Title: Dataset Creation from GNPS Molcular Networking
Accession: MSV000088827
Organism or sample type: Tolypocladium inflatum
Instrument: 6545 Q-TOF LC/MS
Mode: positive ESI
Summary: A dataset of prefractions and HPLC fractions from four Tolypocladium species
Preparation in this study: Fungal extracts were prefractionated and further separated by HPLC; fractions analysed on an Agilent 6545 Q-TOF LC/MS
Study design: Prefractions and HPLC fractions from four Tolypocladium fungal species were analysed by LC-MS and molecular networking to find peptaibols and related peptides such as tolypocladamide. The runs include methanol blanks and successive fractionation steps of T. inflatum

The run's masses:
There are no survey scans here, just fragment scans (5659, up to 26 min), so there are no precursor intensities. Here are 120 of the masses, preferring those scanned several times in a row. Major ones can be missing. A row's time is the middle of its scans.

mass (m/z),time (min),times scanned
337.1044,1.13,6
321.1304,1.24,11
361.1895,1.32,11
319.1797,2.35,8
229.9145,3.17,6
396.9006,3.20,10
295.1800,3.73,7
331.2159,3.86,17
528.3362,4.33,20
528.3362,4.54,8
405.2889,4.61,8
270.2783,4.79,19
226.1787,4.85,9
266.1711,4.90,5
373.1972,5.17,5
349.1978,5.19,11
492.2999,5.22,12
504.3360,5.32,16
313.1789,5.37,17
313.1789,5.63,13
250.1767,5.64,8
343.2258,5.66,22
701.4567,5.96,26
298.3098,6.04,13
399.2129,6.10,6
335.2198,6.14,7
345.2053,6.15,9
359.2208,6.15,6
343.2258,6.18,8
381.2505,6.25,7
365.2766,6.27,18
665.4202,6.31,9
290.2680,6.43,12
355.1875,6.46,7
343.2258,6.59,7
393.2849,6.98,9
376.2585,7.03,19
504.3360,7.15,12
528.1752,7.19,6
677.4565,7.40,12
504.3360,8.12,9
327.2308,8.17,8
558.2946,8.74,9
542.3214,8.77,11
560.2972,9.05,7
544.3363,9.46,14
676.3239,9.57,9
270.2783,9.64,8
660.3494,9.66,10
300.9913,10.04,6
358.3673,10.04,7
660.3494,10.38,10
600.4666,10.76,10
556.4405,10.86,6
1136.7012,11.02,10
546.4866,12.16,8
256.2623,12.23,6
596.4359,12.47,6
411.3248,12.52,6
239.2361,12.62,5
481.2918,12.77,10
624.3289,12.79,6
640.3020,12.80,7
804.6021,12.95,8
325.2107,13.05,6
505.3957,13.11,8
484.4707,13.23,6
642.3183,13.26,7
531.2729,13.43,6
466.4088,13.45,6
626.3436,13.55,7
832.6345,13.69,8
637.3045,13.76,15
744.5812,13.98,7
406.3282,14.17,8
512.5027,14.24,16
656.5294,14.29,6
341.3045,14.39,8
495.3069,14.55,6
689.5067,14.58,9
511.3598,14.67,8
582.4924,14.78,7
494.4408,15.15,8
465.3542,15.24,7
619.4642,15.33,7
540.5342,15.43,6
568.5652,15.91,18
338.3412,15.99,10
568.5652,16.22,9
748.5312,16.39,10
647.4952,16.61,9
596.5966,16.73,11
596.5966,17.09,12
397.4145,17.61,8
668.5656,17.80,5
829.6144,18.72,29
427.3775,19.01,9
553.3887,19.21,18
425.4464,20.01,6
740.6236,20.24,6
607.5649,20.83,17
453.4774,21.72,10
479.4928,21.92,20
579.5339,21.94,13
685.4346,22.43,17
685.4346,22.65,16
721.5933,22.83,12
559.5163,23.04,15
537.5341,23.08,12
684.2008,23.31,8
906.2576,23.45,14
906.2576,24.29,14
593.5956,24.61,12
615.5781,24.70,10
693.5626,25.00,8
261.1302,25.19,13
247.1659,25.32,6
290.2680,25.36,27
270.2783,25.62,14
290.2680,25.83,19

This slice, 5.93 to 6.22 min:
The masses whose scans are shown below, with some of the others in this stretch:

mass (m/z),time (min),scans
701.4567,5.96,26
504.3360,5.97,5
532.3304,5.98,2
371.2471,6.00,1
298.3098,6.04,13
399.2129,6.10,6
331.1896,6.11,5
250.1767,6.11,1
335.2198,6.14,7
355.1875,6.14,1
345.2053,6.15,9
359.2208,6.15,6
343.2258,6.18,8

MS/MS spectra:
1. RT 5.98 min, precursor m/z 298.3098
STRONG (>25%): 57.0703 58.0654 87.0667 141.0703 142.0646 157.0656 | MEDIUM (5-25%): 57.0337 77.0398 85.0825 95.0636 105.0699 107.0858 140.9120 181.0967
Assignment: The ion is C19H40NO+.

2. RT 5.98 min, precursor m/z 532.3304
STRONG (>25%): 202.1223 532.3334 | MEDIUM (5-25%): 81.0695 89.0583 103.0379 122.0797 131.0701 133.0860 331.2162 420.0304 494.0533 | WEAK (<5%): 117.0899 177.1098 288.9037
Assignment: Fragments with one fitting formula: 133.0860 C6H13O3+, 81.0695 C6H9+. No formula scored well. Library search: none.

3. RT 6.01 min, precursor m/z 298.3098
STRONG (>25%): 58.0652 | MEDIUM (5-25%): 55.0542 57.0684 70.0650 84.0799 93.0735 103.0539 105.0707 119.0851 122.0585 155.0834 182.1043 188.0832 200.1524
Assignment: Likely formula C19H39NO ([M+H]+, ion C19H40NO+). Confidence 0.82.
Possible structures for C19H39NO [M+H]+ (probability):
- Tridemorph, CCCCCCCCCCCCCN1CC(C)OC(C)C1 (11%)
- none of these (89%)
Assigned peaks:
- 55.0542 C4H7+
- 58.0652 C3H8N+
- 70.0650 C4H8N+
- 84.0799 C5H10N+

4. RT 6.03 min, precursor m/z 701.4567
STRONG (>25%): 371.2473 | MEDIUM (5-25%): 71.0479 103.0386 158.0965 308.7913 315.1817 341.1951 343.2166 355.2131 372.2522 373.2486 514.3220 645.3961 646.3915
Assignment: Mass differences fit C4H8 to 645.3961. Fragments with one fitting formula: 158.0965 C11H12N+, 103.0386 C4H7O3+. No formula scored well. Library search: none.

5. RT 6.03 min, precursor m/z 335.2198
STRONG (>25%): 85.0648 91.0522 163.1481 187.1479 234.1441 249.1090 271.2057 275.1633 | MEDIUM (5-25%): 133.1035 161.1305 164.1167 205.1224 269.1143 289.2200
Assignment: Likely formula C20H30O4 ([M+H]+, ion C20H31O4+).

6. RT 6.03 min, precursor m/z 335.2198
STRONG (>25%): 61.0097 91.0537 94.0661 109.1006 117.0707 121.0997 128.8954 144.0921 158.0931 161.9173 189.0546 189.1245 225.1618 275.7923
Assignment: The ion is C20H31O4+. A better scan would help confirm this. Some main peaks are unassigned, so the spectrum may be mixed.

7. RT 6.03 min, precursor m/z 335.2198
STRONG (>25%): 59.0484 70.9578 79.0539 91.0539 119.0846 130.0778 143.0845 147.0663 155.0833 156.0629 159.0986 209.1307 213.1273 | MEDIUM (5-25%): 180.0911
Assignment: The ion is C20H31O4+. A better scan would help confirm this.

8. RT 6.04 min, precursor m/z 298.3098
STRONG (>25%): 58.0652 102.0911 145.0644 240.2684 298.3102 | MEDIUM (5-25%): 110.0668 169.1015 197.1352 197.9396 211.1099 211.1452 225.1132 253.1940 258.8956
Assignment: Likely formula C19H39NO ([M+H]+, ion C19H40NO+).

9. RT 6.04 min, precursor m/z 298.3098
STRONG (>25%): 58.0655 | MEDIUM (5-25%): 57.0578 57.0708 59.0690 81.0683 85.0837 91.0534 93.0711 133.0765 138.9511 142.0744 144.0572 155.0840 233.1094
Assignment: Likely formula C19H39NO ([M+H]+, ion C19H40NO+).

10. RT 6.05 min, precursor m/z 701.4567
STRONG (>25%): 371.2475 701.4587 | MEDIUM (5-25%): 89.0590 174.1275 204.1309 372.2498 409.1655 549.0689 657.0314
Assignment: Fragments with one fitting formula: 174.1275 C12H16N+. Formula candidates: C43H59F2N4O2+, score 0.18. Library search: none.

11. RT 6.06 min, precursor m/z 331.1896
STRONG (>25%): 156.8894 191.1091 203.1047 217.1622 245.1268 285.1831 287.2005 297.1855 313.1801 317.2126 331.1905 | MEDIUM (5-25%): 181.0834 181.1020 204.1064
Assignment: Likely formula C20H26O4 ([M+H]+, ion C20H27O4+).

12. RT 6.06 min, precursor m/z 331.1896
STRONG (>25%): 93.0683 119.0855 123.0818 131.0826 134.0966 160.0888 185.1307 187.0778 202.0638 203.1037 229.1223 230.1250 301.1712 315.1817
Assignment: Likely formula C20H26O4 ([M+H]+, ion C20H27O4+). Some main peaks are unassigned, so the spectrum may be mixed.

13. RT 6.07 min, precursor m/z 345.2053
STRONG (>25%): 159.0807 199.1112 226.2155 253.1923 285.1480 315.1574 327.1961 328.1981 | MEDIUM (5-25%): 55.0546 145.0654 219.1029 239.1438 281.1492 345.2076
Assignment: The ion is C21H29O4+. Confidence 1.00.
Possible structures for C21H28O4 [M+H]+ (probability):
- Anecortave, CC12CCC(=O)C=C1CCC1C2=CCC2(C)C1CCC2(O)C(=O)CO (23%)
- 21-Deoxycortisone, CC(=O)C1(O)CCC2C3CCC4=CC(=O)CCC4(C)C3C(=O)CC21C (13%)
- 21-hydroxypregn-4-ene-3,11,20-trione, CC12CCC(=O)C=C1CCC1C2C(=O)CC2(C)C(C(=O)CO)CCC12 (10%)
- none of these (54%)
Assigned peaks:
- 55.0546 C4H7+
- 145.0654 C10H9O+
- 159.0807 C11H11O+
- 199.1112 C14H15O+
- 219.1029 C13H15O3+
- 239.1438 C17H19O+
- 285.1480 C18H21O3+ (C3H8O lost)
- 327.1961 C21H27O3+ (H2O lost)
- 345.2076 C21H29O4+ (precursor)

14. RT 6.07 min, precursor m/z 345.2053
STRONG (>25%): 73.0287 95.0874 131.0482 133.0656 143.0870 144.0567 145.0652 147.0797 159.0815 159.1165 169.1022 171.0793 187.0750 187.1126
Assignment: The ion is C21H29O4+.

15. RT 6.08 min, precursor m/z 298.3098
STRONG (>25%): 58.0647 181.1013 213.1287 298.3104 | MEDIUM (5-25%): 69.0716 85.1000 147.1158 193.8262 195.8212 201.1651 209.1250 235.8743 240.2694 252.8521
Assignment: The ion is C19H40NO+.

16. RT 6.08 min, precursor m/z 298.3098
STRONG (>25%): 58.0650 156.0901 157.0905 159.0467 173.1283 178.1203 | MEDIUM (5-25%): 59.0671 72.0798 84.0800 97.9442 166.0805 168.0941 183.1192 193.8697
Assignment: Likely formula C19H39NO ([M+H]+, ion C19H40NO+). Some main peaks are unassigned, so the spectrum may be mixed.

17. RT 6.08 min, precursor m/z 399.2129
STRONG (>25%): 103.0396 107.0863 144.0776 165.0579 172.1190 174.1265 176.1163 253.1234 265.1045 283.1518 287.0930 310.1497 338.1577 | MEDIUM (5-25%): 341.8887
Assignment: Fragments with one fitting formula: 172.1190 C6H14N5O+, 107.0863 C8H11+, 103.0396 C4H7O3+. No formula scored well. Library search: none.

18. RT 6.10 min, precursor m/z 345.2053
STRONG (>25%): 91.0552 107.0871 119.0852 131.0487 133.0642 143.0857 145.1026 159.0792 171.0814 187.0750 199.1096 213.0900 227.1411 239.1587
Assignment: The ion is C21H29O4+.

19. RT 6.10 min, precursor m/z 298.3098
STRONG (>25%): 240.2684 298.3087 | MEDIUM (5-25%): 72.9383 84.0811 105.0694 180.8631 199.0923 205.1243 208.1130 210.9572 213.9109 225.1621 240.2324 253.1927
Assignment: Fragments with one fitting formula: 84.0811 C5H10N+. Often a marker: 84.0811 (lysine or pipecolate immonium); isomers are possible. No formula scored well. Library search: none.

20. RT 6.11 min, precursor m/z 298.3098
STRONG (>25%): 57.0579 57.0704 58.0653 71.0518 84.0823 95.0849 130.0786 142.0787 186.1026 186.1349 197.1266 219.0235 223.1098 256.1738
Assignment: Likely formula C19H39NO ([M+H]+, ion C19H40NO+). Some main peaks are unassigned, so the spectrum may be mixed.

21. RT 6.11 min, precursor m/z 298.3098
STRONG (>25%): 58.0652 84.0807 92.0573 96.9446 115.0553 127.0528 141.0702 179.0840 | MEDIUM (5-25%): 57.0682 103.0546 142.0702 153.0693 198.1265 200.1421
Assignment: Likely formula C19H39NO ([M+H]+, ion C19H40NO+).

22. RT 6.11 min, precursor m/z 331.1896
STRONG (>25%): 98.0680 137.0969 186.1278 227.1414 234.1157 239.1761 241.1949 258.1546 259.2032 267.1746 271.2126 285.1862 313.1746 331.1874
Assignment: Mass differences fit CH2O2 to 285.1862, CH2O2 + H2O to 267.1746. Fragments with one fitting formula: 137.0969 C9H13O+. No formula scored well. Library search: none.

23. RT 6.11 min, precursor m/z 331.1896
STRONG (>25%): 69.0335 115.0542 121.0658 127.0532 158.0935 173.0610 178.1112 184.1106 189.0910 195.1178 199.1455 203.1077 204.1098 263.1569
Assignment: The ion is C20H27O4+.

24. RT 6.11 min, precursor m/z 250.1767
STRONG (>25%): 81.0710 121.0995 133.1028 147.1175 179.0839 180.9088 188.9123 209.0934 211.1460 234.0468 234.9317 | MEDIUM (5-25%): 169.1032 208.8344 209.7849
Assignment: No formula scored well. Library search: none.

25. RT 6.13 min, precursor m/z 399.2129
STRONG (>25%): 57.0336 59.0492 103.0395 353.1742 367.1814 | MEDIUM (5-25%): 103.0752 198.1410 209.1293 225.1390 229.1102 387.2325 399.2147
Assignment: Fragments with one fitting formula: 103.0752 C5H11O2+, 103.0395 C4H7O3+, 59.0492 C3H7O+, 57.0336 C3H5O+. No formula scored well. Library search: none.

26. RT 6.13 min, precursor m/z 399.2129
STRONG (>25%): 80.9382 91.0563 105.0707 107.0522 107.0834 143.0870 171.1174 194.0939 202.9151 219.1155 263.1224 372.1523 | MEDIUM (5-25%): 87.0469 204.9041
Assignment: Fragments with one fitting formula: 171.1174 C13H15+, 105.0707 C8H9+. No formula scored well. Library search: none.

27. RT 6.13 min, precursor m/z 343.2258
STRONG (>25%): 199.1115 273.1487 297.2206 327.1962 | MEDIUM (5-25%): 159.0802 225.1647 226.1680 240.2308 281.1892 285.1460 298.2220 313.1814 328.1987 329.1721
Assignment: The ion is C22H31O3+. Confidence 0.99.
Assigned peaks:
- 159.0802 C11H11O+
- 199.1115 C14H15O+
- 225.1647 C17H21+
- 273.1487 C17H21O3+ (C5H10 lost)
- 281.1892 C20H25O+ (C2H6O2 lost)
- 297.2206 C21H29O+ (CH2O2 lost)
- 313.1814 C20H25O3+ (C2H6 lost)
- 327.1962 C21H27O3+ (CH4 lost)

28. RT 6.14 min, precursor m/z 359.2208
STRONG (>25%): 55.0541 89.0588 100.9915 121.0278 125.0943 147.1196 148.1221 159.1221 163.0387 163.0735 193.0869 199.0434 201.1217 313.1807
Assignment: Likely formula C22H30O4 ([M+H]+, ion C22H31O4+). Some main peaks are unassigned, so the spectrum may be mixed.

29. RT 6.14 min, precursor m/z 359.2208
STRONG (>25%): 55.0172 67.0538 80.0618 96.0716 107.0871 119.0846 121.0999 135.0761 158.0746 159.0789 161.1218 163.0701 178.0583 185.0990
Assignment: Tentative composition C22H31O4+.

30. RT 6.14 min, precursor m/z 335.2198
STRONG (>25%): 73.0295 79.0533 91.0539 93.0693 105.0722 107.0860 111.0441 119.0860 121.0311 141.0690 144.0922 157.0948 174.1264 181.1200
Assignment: Tentative composition C20H31O4+. A better scan would help confirm this.

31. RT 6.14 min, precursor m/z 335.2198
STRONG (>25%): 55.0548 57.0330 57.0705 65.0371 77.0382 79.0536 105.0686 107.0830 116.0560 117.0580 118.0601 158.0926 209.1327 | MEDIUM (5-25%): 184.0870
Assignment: Tentative composition C20H31O4+.

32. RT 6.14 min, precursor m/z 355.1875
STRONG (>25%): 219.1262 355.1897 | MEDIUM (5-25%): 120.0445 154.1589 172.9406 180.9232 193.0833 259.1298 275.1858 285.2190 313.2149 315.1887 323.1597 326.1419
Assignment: The ion is C20H28NaO4+. This ion alone may not settle the call.

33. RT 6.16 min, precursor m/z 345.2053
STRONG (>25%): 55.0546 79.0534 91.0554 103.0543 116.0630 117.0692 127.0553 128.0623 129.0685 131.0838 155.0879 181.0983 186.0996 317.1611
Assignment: Tentative composition C21H29O4+.

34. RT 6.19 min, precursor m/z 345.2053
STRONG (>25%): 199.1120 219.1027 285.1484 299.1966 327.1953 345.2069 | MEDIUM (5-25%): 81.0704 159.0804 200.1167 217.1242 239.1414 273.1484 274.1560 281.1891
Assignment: The ion is C21H29O4+. Confidence 1.00.
Possible structures for C21H28O4 [M+H]+ (probability):
- 11-Nor-9-carboxy-.DELTA.9-THC, CCCCCc1cc(O)c2c(c1)OC(C)(C)C1CCC(C(=O)O)=CC21 (24%)
- none of these (76%)
Assigned peaks:
- 81.0704 C6H9+
- 159.0804 C11H11O+
- 199.1120 C14H15O+
- 219.1027 C13H15O3+
- 273.1484 C17H21O3+ (C4H8O lost)
- 274.1560 C17H22O3+•
- 285.1484 C18H21O3+ (C3H8O lost)
- 327.1953 C21H27O3+ (H2O lost)
- 345.2069 C21H29O4+ (precursor)

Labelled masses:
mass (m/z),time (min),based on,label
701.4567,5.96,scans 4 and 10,unlabelled
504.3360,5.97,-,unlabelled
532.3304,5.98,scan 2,unlabelled
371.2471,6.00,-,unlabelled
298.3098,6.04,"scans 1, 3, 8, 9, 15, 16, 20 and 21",probably C19H39NO [M+H]+
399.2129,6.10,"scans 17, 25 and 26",unlabelled
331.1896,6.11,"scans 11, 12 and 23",probably C20H26O4 [M+H]+
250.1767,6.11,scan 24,unlabelled
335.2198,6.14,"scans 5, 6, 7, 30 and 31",probably C20H30O4 [M+H]+
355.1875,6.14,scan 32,probably C20H28NaO4+
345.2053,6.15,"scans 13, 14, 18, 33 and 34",C21H29O4+
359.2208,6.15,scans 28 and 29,probably C22H30O4 [M+H]+ (the spectrum may be mixed)
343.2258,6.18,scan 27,C22H31O3+